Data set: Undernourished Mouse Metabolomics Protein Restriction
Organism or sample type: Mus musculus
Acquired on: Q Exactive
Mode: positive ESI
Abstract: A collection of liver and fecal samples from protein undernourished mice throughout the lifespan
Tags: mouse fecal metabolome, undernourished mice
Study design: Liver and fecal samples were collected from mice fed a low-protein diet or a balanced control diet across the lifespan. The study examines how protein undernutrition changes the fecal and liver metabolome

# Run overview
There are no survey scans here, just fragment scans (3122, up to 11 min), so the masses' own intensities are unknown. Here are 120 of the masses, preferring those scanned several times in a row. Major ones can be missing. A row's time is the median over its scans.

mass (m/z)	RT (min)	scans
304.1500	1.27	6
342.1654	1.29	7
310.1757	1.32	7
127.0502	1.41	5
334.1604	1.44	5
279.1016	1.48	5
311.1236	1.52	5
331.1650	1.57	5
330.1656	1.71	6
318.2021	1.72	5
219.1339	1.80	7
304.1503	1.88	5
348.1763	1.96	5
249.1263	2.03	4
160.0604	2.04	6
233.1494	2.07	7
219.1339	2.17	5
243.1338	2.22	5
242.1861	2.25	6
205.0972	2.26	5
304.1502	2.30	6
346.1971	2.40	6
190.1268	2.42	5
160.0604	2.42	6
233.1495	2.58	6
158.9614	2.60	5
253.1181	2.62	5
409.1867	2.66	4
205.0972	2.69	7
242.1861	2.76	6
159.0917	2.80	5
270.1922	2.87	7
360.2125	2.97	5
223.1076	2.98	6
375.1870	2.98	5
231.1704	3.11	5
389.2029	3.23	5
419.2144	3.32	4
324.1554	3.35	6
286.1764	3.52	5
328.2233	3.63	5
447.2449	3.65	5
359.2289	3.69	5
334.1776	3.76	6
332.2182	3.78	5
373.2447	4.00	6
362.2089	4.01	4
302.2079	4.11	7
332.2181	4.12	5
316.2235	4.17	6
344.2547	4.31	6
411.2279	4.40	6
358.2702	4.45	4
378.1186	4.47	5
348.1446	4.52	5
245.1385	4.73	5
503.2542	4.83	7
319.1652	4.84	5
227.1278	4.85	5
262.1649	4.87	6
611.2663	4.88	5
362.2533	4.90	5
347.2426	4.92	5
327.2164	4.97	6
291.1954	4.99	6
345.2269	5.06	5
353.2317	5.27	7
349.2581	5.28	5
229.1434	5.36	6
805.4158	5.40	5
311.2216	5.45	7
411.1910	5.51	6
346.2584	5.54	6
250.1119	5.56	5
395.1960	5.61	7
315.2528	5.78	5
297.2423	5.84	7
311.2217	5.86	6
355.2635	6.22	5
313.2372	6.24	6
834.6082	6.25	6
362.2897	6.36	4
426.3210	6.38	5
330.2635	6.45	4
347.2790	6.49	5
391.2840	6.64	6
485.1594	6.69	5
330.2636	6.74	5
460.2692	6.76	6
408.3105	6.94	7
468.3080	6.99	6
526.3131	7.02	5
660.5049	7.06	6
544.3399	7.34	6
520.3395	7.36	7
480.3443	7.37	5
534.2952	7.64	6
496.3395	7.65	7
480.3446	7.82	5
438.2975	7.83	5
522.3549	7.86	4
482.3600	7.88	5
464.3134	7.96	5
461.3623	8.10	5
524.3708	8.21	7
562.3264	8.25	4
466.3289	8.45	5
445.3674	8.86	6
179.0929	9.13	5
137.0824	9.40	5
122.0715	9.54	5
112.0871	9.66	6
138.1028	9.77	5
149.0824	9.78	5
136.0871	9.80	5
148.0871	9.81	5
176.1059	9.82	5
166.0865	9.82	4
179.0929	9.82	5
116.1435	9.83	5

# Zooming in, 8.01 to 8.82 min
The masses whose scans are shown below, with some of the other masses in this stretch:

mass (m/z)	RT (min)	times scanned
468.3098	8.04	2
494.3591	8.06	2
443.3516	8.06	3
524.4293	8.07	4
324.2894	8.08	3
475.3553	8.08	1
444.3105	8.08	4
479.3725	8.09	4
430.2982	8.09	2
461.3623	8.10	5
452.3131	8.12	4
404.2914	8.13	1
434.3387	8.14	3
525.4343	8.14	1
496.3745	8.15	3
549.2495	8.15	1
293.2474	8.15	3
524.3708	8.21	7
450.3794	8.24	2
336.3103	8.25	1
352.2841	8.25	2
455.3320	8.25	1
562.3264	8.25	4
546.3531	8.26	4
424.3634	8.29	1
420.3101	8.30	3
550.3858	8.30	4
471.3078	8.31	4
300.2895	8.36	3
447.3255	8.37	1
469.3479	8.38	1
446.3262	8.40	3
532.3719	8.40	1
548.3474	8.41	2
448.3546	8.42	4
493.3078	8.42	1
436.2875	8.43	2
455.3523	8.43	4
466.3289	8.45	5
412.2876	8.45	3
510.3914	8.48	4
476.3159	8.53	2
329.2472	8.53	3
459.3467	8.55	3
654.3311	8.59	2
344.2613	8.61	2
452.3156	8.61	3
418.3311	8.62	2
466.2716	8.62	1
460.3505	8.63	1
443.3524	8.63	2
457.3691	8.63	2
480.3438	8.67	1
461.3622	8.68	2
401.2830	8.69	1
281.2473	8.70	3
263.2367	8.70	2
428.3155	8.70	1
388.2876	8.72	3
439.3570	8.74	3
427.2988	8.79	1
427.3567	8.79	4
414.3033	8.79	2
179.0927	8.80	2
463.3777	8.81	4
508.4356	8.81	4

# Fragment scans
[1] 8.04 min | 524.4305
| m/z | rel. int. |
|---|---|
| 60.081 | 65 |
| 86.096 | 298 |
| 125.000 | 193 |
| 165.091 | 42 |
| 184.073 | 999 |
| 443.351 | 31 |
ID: Fragments with one fitting formula: 86.096 C5H12N+, 60.081 C3H10N+.

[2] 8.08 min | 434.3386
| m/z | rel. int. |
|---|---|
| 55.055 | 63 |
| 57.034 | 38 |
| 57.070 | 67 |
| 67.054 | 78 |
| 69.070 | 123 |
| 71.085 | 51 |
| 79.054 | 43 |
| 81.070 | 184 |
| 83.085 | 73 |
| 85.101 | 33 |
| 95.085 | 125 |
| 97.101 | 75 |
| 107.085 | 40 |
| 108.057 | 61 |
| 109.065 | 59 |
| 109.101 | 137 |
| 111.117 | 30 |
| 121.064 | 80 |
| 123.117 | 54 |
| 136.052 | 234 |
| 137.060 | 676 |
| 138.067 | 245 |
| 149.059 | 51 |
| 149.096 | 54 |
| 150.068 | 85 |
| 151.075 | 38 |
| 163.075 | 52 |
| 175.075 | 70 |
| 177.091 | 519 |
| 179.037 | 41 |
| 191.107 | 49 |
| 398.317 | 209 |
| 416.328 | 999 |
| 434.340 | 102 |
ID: Tentative formulas, best first: C25H44N3O3+ 0.61. The first would be C25H43N3O3 as [M+H]+. Assuming C25H44N3O3+: fragments: 416.328 C25H42N3O2+, 398.317 C25H40N3O+, 191.107 C12H15O2+, 177.091 C11H13O2+, 175.075 C11H11O2+, 163.075 C10H11O2+, 149.096 C10H13O+, 149.059 C9H9O2+, 137.060 C8H9O2+, 123.117 C9H15+, 121.064 C8H9O+, 109.101 C8H13+, 109.065 C7H9O+, 97.101 C7H13+, 95.085 C7H11+, 83.085 C6H11+, 81.070 C6H9+, 79.054 C6H7+, 71.085 C5H11+, 69.070 C5H9+, 67.054 C5H7+, 57.070 C4H9+, 55.055 C4H7+. Precursor loses H2O to 416.328, 2 H2O to 398.317.

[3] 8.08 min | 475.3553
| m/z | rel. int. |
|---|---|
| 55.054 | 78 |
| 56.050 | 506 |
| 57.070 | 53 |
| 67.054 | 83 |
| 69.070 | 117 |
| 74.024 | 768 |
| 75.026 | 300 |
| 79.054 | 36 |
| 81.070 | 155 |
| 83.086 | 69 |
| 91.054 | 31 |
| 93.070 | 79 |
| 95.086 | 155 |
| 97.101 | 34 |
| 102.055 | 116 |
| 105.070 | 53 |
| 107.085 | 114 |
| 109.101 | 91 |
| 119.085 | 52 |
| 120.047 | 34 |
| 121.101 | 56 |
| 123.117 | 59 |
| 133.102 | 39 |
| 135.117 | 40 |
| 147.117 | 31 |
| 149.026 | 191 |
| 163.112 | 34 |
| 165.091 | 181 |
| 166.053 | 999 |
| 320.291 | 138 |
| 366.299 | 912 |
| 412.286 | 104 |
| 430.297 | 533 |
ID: Tentative formulas, best first: C25H51N2O4S+ 0.11. Precursor loses C2H7N to 430.297. Fragments with one fitting formula: 123.117 C9H15+, 121.101 C9H13+, 119.085 C9H11+, 109.101 C8H13+, 107.085 C8H11+, 105.070 C8H9+, 102.055 C4H8NO2+, 95.086 C7H11+, 93.070 C7H9+, 83.086 C6H11+, 81.070 C6H9+, 74.024 C2H4NO2+, 69.070 C5H9+, 67.054 C5H7+, 57.070 C4H9+, 56.050 C3H6N+, 55.054 C4H7+.

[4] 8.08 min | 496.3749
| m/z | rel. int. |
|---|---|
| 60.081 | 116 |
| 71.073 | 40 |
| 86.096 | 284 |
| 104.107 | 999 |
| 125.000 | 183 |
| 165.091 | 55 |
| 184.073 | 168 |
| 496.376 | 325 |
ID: Tentatively the lipid LPC O-17:0 (C25H54NO6P, [M+H]+).
Peak assignments:
  m/z 496.376 C25H55NO6P+ (precursor)
  m/z 184.073 C5H15NO4P+
  m/z 165.091 C10H13O2+
  m/z 125.000 C2H6O4P+
  m/z 104.107 C5H14NO+
  m/z 86.096 C5H12N+
  m/z 60.081 C3H10N+

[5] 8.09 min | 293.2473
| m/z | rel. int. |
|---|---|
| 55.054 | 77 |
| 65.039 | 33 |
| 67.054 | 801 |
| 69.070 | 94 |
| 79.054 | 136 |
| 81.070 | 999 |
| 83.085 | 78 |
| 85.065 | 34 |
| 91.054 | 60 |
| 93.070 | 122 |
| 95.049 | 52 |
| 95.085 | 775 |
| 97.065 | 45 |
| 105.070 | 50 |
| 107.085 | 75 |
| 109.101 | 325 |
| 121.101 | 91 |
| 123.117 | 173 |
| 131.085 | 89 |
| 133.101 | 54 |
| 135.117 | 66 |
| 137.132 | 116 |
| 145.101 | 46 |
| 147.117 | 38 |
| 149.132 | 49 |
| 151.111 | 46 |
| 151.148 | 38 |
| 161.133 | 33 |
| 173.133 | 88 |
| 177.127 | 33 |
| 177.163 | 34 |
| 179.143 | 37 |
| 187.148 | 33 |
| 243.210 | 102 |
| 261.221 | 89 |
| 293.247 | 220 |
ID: Tentatively the lipid FA 18:3 methyl ester (C19H32O2, [M+H]+).
Peak assignments:
  m/z 293.247 C19H33O2+ (precursor)
  m/z 261.221 C18H29O+ (loss of CH4O)
  m/z 243.210 C18H27+
  m/z 151.111 C10H15O+
  m/z 149.132 C11H17+
  m/z 145.101 C11H13+
  m/z 137.132 C10H17+
  m/z 135.117 C10H15+
  m/z 133.101 C10H13+
  m/z 131.085 C10H11+
  m/z 123.117 C9H15+
  m/z 121.101 C9H13+
  m/z 109.101 C8H13+
  m/z 107.085 C8H11+
  m/z 105.070 C8H9+
  m/z 97.065 C6H9O+
  m/z 95.085 C7H11+
  m/z 95.049 C6H7O+
  m/z 93.070 C7H9+
  m/z 91.054 C7H7+
  m/z 83.085 C6H11+
  m/z 81.070 C6H9+
  m/z 79.054 C6H7+
  m/z 69.070 C5H9+
  m/z 67.054 C5H7+
  m/z 55.054 C4H7+

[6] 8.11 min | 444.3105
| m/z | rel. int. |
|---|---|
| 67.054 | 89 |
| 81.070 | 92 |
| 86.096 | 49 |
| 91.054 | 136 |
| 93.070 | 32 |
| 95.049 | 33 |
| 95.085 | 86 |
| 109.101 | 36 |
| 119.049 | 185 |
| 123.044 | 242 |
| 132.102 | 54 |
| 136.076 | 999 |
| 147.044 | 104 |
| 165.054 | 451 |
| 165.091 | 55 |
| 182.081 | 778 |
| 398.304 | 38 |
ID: Tentatively the lipid FA 18:2 amide of tyrosine (C27H41NO4, [M+H]+).
Peak assignments:
  m/z 182.081 C9H12NO3+
  m/z 165.091 C10H13O2+
  m/z 165.054 C9H9O3+
  m/z 147.044 C9H7O2+
  m/z 136.076 C8H10NO+
  m/z 132.102 C6H14NO2+
  m/z 123.044 C7H7O2+
  m/z 119.049 C8H7O+
  m/z 95.085 C7H11+
  m/z 91.054 C7H7+
  m/z 86.096 C5H12N+
  m/z 81.070 C6H9+
  m/z 67.054 C5H7+

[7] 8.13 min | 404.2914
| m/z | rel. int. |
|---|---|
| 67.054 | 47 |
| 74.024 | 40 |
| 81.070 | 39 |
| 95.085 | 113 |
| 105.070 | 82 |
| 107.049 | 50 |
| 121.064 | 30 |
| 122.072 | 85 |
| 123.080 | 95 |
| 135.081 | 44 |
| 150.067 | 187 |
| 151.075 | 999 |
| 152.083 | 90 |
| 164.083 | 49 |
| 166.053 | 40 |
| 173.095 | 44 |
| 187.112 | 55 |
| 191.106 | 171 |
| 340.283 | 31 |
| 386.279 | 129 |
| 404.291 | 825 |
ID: Tentative formulas, best first: C23H38N3O3+ 0.60. The first would be C23H37N3O3 as [M+H]+. Assuming C23H38N3O3+: fragment formulas: 386.279 C23H36N3O2+, 191.106 C12H15O2+, 187.112 C13H15O+, 173.095 C12H13O+, 151.075 C9H11O2+, 135.081 C9H11O+, 123.080 C8H11O+, 107.049 C7H7O+, 105.070 C8H9+, 95.085 C7H11+, 74.024 C2H4NO2+, 67.054 C5H7+.

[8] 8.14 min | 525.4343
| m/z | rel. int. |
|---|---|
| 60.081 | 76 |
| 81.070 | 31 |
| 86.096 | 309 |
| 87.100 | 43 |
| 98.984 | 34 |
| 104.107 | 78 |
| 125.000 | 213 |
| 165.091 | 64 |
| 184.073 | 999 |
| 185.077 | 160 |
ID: Fragments with one fitting formula: 104.107 C5H14NO+, 86.096 C5H12N+, 60.081 C3H10N+.

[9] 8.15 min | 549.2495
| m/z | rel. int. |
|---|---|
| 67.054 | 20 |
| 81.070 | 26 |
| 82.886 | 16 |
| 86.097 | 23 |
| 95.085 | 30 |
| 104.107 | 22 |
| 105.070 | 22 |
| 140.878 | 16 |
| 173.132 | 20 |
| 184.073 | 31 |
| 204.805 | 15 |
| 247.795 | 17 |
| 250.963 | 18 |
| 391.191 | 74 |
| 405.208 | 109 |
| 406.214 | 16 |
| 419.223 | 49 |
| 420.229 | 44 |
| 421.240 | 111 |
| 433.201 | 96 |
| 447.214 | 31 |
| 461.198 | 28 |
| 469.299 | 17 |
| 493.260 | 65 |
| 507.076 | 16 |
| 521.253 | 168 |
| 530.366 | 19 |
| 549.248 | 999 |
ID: Tentative formulas, best first: C33H33N4O4+ 0.18. Fragments with one fitting formula: 105.070 C8H9+, 104.107 C5H14NO+, 95.085 C7H11+, 86.097 C5H12N+, 81.070 C6H9+, 67.054 C5H7+.

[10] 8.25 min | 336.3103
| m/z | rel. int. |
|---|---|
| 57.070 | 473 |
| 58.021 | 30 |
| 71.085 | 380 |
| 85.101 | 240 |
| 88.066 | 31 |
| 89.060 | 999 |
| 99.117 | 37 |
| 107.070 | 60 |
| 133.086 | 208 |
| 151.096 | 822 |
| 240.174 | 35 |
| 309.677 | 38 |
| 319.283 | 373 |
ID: [M+NH4]+ of C18H38O4; probably Triethylene Glycol Monododecyl Ether, CCCCCCCCCCCCOCCOCCOCCO or a near isomer. Class: Organooxygen compounds.
Peak assignments:
  m/z 319.283 C18H39O4+ (loss of NH3)
  m/z 151.096 C6H15O4+
  m/z 107.070 C4H11O3+
  m/z 85.101 C6H13+
  m/z 71.085 C5H11+
  m/z 57.070 C4H9+

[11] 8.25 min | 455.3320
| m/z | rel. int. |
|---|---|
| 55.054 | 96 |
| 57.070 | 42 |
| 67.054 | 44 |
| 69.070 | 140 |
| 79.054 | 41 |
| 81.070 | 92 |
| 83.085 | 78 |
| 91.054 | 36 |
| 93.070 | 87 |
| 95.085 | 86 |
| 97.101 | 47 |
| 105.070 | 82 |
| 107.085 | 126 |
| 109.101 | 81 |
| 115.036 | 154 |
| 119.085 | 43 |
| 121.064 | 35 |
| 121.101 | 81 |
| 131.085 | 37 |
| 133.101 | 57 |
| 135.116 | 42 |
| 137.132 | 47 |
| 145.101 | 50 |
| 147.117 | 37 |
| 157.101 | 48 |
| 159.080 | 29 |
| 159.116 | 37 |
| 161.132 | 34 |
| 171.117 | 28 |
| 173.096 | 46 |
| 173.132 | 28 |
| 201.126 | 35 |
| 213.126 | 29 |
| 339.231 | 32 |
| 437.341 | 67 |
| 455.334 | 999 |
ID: Fragments with one fitting formula: 173.132 C13H17+, 171.117 C13H15+, 161.132 C12H17+, 159.116 C12H15+, 157.101 C12H13+, 147.117 C11H15+, 145.101 C11H13+, 137.132 C10H17+, 135.116 C10H15+, 133.101 C10H13+, 131.085 C10H11+, 121.101 C9H13+, 121.064 C8H9O+, 119.085 C9H11+, 109.101 C8H13+, 107.085 C8H11+, 105.070 C8H9+, 97.101 C7H13+, 95.085 C7H11+, 93.070 C7H9+, 91.054 C7H7+, 83.085 C6H11+, 81.070 C6H9+, 79.054 C6H7+, 69.070 C5H9+, 67.054 C5H7+, 57.070 C4H9+, 55.054 C4H7+. Possible markers: 91.054 (benzyl or tropylium).

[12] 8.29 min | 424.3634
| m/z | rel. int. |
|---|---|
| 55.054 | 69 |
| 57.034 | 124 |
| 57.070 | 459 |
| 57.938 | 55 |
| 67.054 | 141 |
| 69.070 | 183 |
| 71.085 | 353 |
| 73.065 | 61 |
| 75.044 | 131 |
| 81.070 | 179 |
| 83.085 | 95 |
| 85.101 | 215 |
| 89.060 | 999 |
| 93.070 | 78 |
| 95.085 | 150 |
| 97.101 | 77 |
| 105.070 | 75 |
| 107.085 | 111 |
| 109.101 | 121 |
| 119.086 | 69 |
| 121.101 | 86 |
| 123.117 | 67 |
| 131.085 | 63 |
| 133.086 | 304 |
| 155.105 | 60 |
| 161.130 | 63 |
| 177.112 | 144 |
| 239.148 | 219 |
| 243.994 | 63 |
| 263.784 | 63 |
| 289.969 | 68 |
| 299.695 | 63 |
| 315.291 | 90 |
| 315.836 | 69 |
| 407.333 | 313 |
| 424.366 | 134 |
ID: Tentatively Laureth-5, CCCCCCCCCCCCOCCOCCOCCOCCOCCO or a related isomer (C22H46O6, [M+NH4]+).
Peak assignments:
  m/z 424.366 C22H50NO6+ (precursor)
  m/z 239.148 C10H23O6+
  m/z 131.085 C10H11+
  m/z 123.117 C9H15+
  m/z 121.101 C9H13+
  m/z 119.086 C9H11+
  m/z 109.101 C8H13+
  m/z 107.085 C8H11+
  m/z 105.070 C8H9+
  m/z 97.101 C7H13+
  m/z 95.085 C7H11+
  m/z 93.070 C7H9+
  m/z 85.101 C6H13+
  m/z 83.085 C6H11+
  m/z 81.070 C6H9+
  m/z 75.044 C3H7O2+
  m/z 73.065 C4H9O+
  m/z 71.085 C5H11+
  m/z 69.070 C5H9+
  m/z 67.054 C5H7+
  m/z 57.070 C4H9+
  m/z 57.034 C3H5O+
  m/z 55.054 C4H7+

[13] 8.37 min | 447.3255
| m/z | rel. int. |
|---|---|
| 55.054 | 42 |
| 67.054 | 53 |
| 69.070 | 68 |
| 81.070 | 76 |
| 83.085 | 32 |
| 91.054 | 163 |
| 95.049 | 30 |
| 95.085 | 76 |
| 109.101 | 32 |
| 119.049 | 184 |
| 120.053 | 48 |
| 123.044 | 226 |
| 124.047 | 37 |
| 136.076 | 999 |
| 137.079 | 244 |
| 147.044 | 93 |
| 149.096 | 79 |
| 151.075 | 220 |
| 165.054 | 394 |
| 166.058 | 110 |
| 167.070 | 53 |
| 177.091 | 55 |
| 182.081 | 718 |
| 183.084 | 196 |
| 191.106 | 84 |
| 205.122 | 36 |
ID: Fragments with one fitting formula: 167.070 C9H11O3+, 151.075 C9H11O2+, 149.096 C10H13O+, 136.076 C8H10NO+, 123.044 C7H7O2+, 95.085 C7H11+, 91.054 C7H7+, 81.070 C6H9+, 69.070 C5H9+, 67.054 C5H7+. Possible markers: 136.076 (tyrosine immonium), 91.054 (benzyl or tropylium).

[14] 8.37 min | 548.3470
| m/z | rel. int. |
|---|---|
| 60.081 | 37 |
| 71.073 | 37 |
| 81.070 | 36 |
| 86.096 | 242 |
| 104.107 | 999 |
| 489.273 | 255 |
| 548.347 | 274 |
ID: Tentatively the lipid PC O-18:0 (C26H56NO6P, [M+K]+). Another ion of the same compound would help confirm this.
Peak assignments:
  m/z 548.347 C26H56KNO6P+ (precursor)
  m/z 489.273 C23H47KO6P+ (loss of C3H9N)
  m/z 104.107 C5H14NO+
  m/z 86.096 C5H12N+

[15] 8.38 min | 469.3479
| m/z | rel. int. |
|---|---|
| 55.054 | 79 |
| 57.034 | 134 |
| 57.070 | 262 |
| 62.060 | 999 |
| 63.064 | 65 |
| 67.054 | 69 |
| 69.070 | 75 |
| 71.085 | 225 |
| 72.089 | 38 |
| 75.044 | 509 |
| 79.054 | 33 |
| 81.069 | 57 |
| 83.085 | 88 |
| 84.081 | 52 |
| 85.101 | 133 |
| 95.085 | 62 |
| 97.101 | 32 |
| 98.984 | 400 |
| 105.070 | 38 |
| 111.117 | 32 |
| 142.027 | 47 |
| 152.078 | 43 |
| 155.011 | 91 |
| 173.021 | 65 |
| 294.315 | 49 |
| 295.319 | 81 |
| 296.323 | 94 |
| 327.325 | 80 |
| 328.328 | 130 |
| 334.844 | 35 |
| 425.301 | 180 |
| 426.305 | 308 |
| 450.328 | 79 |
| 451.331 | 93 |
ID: Precursor loses C2H8NO4P to 328.328. Fragments with one fitting formula: 95.085 C7H11+, 85.101 C6H13+, 84.081 C5H10N+, 83.085 C6H11+, 81.069 C6H9+, 75.044 C3H7O2+, 71.085 C5H11+, 69.070 C5H9+, 67.054 C5H7+, 62.060 C2H8NO+, 57.070 C4H9+, 57.034 C3H5O+, 55.054 C4H7+.

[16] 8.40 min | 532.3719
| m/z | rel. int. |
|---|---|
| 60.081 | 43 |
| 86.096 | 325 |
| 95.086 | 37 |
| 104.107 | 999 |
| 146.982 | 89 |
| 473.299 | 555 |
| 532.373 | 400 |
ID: Elutes with scan 14, and together they fit one molecule, C26H56NO6P, as [M+K]+ there and [M+Na]+ here. LPC O-18:0, C26H56NO6P, [M+Na]+ (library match).
Peak assignments:
  m/z 532.373 C26H56NNaO6P+ (precursor)
  m/z 473.299 C23H47NaO6P+ (loss of C3H9N)
  m/z 146.982 C2H5NaO4P+
  m/z 104.107 C5H14NO+
  m/z 86.096 C5H12N+
  m/z 60.081 C3H10N+

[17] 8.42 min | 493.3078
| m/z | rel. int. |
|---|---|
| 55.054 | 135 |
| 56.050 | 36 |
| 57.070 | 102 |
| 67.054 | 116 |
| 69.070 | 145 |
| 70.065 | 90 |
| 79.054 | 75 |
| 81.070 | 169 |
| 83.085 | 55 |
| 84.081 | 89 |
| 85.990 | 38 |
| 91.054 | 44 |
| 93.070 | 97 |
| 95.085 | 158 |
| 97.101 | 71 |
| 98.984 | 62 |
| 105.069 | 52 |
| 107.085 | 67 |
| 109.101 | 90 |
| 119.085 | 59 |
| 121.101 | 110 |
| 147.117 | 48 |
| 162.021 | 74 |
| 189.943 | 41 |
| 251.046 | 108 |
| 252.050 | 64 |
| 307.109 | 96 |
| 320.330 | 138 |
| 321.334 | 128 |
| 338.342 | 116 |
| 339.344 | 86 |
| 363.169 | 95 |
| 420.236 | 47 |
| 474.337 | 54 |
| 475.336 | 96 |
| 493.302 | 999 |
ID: Fragments with one fitting formula: 147.117 C11H15+, 121.101 C9H13+, 119.085 C9H11+, 109.101 C8H13+, 107.085 C8H11+, 105.069 C8H9+, 97.101 C7H13+, 95.085 C7H11+, 93.070 C7H9+, 91.054 C7H7+, 84.081 C5H10N+, 83.085 C6H11+, 81.070 C6H9+, 79.054 C6H7+, 70.065 C4H8N+, 69.070 C5H9+, 67.054 C5H7+, 57.070 C4H9+, 56.050 C3H6N+, 55.054 C4H7+. Possible markers: 91.054 (benzyl or tropylium), 84.081 (lysine or pipecolate immonium), 70.065 (proline immonium).

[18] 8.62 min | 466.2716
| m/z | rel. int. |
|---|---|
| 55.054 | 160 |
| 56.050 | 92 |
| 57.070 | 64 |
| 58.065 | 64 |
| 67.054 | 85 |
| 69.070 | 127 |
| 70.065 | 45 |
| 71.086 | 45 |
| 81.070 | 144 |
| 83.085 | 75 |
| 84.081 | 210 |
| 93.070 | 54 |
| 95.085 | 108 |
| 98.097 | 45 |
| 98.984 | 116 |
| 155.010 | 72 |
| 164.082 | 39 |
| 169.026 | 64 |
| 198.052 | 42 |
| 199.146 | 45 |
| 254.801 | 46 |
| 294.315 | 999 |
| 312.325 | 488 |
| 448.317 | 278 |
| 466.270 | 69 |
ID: Fragments with one fitting formula: 95.085 C7H11+, 93.070 C7H9+, 84.081 C5H10N+, 83.085 C6H11+, 81.070 C6H9+, 69.070 C5H9+, 67.054 C5H7+, 58.065 C3H8N+, 57.070 C4H9+, 56.050 C3H6N+, 55.054 C4H7+. Possible markers: 84.081 (lysine or pipecolate immonium).

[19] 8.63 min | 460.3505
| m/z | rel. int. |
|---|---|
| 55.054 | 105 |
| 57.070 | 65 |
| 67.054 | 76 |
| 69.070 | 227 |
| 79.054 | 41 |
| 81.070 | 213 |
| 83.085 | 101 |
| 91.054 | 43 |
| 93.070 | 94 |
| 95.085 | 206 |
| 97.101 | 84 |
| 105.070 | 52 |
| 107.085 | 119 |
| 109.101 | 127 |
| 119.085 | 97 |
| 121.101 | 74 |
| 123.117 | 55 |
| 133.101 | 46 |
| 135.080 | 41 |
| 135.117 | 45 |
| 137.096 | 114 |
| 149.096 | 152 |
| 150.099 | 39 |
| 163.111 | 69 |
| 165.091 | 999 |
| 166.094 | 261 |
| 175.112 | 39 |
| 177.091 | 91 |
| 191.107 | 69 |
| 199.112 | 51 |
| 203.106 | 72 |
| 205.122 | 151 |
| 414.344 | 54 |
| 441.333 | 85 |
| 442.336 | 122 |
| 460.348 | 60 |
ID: Ion formula C29H47O4+; adduct and structure open. The selected precursor is its M+1 isotope peak.

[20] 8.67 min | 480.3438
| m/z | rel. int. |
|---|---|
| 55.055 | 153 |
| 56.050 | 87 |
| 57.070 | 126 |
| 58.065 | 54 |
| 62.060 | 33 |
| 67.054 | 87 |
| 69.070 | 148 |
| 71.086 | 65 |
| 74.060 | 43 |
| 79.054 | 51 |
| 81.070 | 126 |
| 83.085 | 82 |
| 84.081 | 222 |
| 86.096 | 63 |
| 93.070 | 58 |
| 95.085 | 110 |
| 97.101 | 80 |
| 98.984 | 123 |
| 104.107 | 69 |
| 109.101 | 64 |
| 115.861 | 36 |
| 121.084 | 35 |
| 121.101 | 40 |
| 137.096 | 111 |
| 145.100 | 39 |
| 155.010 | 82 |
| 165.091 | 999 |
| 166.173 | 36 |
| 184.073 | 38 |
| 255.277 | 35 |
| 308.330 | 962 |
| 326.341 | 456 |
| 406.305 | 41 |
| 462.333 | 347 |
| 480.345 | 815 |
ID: Probably LPE O-19:1, C24H50NO6P, as [M+H]+.
Peak assignments:
  m/z 480.345 C24H51NO6P+ (precursor)
  m/z 462.333 C24H49NO5P+ (loss of H2O)
  m/z 326.341 C21H44NO+
  m/z 308.330 C21H42N+
  m/z 165.091 C10H13O2+
  m/z 155.010 C3H8O5P+
  m/z 137.096 C9H13O+
  m/z 109.101 C8H13+
  m/z 104.107 C5H14NO+
  m/z 98.984 H4O4P+
  m/z 97.101 C7H13+
  m/z 95.085 C7H11+
  m/z 93.070 C7H9+
  m/z 86.096 C5H12N+
  m/z 84.081 C5H10N+
  m/z 83.085 C6H11+
  m/z 81.070 C6H9+
  m/z 79.054 C6H7+
  m/z 74.060 C3H8NO+
  m/z 71.086 C5H11+
  m/z 69.070 C5H9+
  m/z 67.054 C5H7+
  m/z 58.065 C3H8N+
  m/z 57.070 C4H9+
  m/z 56.050 C3H6N+
  m/z 55.055 C4H7+

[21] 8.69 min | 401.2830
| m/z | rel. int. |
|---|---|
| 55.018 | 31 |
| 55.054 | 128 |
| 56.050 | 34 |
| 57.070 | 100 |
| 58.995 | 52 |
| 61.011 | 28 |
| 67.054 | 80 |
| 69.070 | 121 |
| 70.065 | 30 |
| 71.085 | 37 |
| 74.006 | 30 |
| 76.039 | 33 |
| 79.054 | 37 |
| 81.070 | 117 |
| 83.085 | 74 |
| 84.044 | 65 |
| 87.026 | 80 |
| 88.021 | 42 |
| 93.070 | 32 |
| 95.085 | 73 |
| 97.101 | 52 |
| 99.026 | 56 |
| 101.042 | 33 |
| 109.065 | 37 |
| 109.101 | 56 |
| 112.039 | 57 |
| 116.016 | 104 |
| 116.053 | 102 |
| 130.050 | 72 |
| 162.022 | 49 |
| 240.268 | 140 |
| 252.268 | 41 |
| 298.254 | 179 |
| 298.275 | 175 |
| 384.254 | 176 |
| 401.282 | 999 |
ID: Likely formula C21H40N2O3S ([M+H]+, ion C21H41N2O3S+). Class: Carboxylic acids and derivatives.
Peak assignments:
  m/z 401.282 C21H41N2O3S+ (precursor)
  m/z 252.268 C17H34N+
  m/z 240.268 C16H34N+
  m/z 162.022 C5H8NO3S+
  m/z 130.050 C5H8NO3+
  m/z 116.053 C5H10NS+
  m/z 116.016 C4H6NOS+
  m/z 112.039 C5H6NO2+
  m/z 109.101 C8H13+
  m/z 109.065 C7H9O+
  m/z 101.042 C5H9S+
  m/z 99.026 C5H7S+
  m/z 97.101 C7H13+
  m/z 95.085 C7H11+
  m/z 93.070 C7H9+
  m/z 88.021 C3H6NS+
  m/z 87.026 C4H7S+
  m/z 84.044 C4H6NO+
  m/z 83.085 C6H11+
  m/z 81.070 C6H9+
  m/z 79.054 C6H7+
  m/z 76.039 C2H6NO2+
  m/z 74.006 C2H4NS+
  m/z 71.085 C5H11+
  m/z 70.065 C4H8N+
  m/z 69.070 C5H9+
  m/z 67.054 C5H7+
  m/z 61.011 C2H5S+
  m/z 58.995 C2H3S+
  m/z 57.070 C4H9+
  m/z 56.050 C3H6N+
  m/z 55.054 C4H7+
  m/z 55.018 C3H3O+
Ranked candidates for C21H40N2O3S [M+H]+:
  CCCCCCCCCCCCCCCC1NC(C(=O)NCC(=O)O)CS1 (in silico) (0.19)
  not listed (0.81)

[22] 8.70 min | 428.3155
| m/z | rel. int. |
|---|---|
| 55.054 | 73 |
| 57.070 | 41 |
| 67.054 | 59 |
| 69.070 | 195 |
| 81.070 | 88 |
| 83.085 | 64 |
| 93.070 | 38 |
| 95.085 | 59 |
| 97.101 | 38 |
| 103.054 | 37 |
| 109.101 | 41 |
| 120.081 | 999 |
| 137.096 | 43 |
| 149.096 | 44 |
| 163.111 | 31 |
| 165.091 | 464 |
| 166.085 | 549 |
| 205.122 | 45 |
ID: [M+H]+ of FA 18:2 amide of phenylalanine, C27H41NO3; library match, given at the level the spectrum supports. The chain is known only by its carbons and double bonds.
Peak assignments:
  m/z 205.122 C13H17O2+
  m/z 165.091 C10H13O2+
  m/z 163.111 C11H15O+
  m/z 149.096 C10H13O+
  m/z 137.096 C9H13O+
  m/z 120.081 C8H10N+
  m/z 109.101 C8H13+
  m/z 103.054 C8H7+
  m/z 97.101 C7H13+
  m/z 95.085 C7H11+
  m/z 93.070 C7H9+
  m/z 83.085 C6H11+
  m/z 81.070 C6H9+
  m/z 69.070 C5H9+
  m/z 67.054 C5H7+
  m/z 57.070 C4H9+
  m/z 55.054 C4H7+

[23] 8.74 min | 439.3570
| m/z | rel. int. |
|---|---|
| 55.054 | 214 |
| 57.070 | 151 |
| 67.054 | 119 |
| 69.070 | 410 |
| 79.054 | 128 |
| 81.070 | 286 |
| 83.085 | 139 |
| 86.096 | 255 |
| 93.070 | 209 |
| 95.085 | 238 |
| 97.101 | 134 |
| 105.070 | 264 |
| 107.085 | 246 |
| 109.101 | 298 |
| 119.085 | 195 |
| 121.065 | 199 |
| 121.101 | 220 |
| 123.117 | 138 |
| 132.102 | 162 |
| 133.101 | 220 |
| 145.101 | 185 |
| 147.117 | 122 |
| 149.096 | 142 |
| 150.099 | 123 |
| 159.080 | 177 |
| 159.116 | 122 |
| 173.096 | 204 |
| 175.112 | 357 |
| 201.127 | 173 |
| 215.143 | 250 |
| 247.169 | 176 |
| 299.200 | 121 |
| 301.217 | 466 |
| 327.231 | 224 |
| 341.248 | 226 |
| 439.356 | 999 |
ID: Fragments with one fitting formula: 159.116 C12H15+, 149.096 C10H13O+, 147.117 C11H15+, 145.101 C11H13+, 133.101 C10H13+, 132.102 C6H14NO2+, 123.117 C9H15+, 121.101 C9H13+, 121.065 C8H9O+, 119.085 C9H11+, 109.101 C8H13+, 107.085 C8H11+, 105.070 C8H9+, 97.101 C7H13+, 95.085 C7H11+, 93.070 C7H9+, 86.096 C5H12N+, 83.085 C6H11+, 81.070 C6H9+, 79.054 C6H7+, 69.070 C5H9+, 67.054 C5H7+, 57.070 C4H9+, 55.054 C4H7+. Possible markers: 86.096 (leucine or isoleucine immonium).

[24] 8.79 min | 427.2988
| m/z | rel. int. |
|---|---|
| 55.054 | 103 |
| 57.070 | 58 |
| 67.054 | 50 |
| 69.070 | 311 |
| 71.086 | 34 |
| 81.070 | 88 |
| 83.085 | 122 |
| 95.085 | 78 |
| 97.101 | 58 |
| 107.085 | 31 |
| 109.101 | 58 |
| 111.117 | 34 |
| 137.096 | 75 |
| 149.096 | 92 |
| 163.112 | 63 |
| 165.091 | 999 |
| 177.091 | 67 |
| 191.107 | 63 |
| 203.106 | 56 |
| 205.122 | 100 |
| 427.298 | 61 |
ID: Fragments with one fitting formula: 165.091 C10H13O2+, 163.112 C11H15O+, 149.096 C10H13O+, 137.096 C9H13O+, 109.101 C8H13+, 97.101 C7H13+, 95.085 C7H11+, 83.085 C6H11+, 81.070 C6H9+, 69.070 C5H9+, 57.070 C4H9+, 55.054 C4H7+.

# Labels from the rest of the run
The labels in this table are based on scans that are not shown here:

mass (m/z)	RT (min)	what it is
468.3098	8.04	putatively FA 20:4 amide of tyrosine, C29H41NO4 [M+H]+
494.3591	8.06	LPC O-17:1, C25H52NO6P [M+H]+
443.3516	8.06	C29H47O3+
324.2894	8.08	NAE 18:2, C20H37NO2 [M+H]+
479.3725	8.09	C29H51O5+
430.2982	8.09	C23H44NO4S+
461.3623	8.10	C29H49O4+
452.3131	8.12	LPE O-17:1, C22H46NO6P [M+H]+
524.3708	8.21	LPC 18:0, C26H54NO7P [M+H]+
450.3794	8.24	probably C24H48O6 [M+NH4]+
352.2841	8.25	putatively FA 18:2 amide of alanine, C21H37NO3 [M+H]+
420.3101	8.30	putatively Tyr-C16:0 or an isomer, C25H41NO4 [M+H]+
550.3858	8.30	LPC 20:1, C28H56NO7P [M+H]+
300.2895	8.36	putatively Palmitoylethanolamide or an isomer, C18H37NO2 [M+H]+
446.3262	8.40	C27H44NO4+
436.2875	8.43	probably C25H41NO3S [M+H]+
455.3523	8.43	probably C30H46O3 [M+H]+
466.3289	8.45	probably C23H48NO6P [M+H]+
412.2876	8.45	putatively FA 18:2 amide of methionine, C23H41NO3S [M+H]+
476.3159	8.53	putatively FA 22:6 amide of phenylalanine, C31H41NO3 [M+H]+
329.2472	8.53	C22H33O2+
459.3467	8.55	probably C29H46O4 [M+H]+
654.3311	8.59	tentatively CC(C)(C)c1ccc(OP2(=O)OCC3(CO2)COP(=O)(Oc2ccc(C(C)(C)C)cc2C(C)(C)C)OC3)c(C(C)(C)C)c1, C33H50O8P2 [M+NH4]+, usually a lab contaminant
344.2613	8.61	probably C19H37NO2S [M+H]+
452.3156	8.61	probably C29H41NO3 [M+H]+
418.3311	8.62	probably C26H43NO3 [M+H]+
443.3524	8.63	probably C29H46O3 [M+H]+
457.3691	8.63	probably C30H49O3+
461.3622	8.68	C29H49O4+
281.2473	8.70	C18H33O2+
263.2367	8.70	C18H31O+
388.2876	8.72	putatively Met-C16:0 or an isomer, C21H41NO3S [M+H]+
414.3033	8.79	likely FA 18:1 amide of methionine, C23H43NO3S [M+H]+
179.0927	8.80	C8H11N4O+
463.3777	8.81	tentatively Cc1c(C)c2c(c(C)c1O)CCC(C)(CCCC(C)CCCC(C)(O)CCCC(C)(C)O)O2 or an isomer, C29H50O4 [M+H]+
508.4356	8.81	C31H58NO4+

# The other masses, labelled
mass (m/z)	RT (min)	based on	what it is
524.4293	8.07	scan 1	unknown
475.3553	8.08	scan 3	unknown
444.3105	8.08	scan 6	tentatively FA 18:2 amide of tyrosine, C27H41NO4 [M+H]+
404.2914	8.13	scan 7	unknown
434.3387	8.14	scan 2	unknown
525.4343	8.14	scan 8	unknown
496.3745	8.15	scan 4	tentatively LPC O-17:0, C25H54NO6P [M+H]+
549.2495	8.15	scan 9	unknown
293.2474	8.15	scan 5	tentatively FA 18:3 methyl ester, C19H32O2 [M+H]+
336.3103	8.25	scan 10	likely Triethylene Glycol Monododecyl Ether or an isomer, C18H38O4 [M+NH4]+, usually a lab contaminant
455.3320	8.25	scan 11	unknown
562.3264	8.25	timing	probably [M+K]+ of the molecule that gives 524.3708 (LPC 18:0)
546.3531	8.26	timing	probably [M+Na]+ of the molecule that gives 524.3708 (LPC 18:0)
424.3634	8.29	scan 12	tentatively Laureth-5 or an isomer, C22H46O6 [M+NH4]+, usually a lab contaminant
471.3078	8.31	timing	probably [M+K]+ of the molecule that gives 450.3794 (C24H48O6)
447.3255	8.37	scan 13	unknown
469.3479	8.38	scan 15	unknown
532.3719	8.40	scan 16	putatively LPC O-18:0, C26H56NO6P [M+Na]+
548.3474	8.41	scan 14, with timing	probably [M+K]+ of the molecule that gives 532.3719 (putatively LPC O-18:0)
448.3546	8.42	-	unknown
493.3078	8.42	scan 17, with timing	probably [M+K]+ of the molecule that gives 455.3523 (C30H46O3)
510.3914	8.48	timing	probably [M+H]+ of the molecule that gives 532.3719 (putatively LPC O-18:0)
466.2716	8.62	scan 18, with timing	probably [M+K]+ of the molecule that gives 428.3155 (putatively FA 18:2 amide of phenylalanine)
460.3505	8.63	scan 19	perhaps an isotope peak of C29H47O4+
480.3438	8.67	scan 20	likely LPE O-19:1, C24H50NO6P [M+H]+
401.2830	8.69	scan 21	probably C21H40N2O3S [M+H]+
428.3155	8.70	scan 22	putatively FA 18:2 amide of phenylalanine, C27H41NO3 [M+H]+
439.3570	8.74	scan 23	unknown
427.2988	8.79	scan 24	unknown
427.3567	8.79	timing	probably [M+H-2H2O]+ of the molecule that gives 463.3777 (C29H50O4)

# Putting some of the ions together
- At 8.21 min, 3 masses probably come from one molecule, LPC 18:0 (C26H54NO7P): 524.3708 [M+H]+, 546.3531 [M+Na]+ and 562.3264 [M+K]+.
- At 8.24 min, 2 masses probably come from one molecule, C24H48O6: 450.3794 [M+NH4]+ and 471.3078 [M+K]+.
- At 8.40 min, 3 masses probably come from one molecule, putatively LPC O-18:0 (C26H56NO6P): 532.3719 [M+Na]+, 510.3914 [M+H]+ and 548.3474 [M+K]+.
- At 8.43 min, 2 masses probably come from one molecule, C30H46O3: 455.3523 [M+H]+ and 493.3078 [M+K]+.
- At 8.70 min, 2 masses probably come from one molecule, putatively FA 18:2 amide of phenylalanine (C27H41NO3): 428.3155 [M+H]+ and 466.2716 [M+K]+.
- At 8.81 min, 2 masses probably come from one molecule, tentatively Cc1c(C)c2c(c(C)c1O)CCC(C)(CCCC(C)CCCC(C)(O)CCCC(C)(C)O)O2 or an isomer (C29H50O4): 463.3777 [M+H]+ and 427.3567 [M+H-2H2O]+.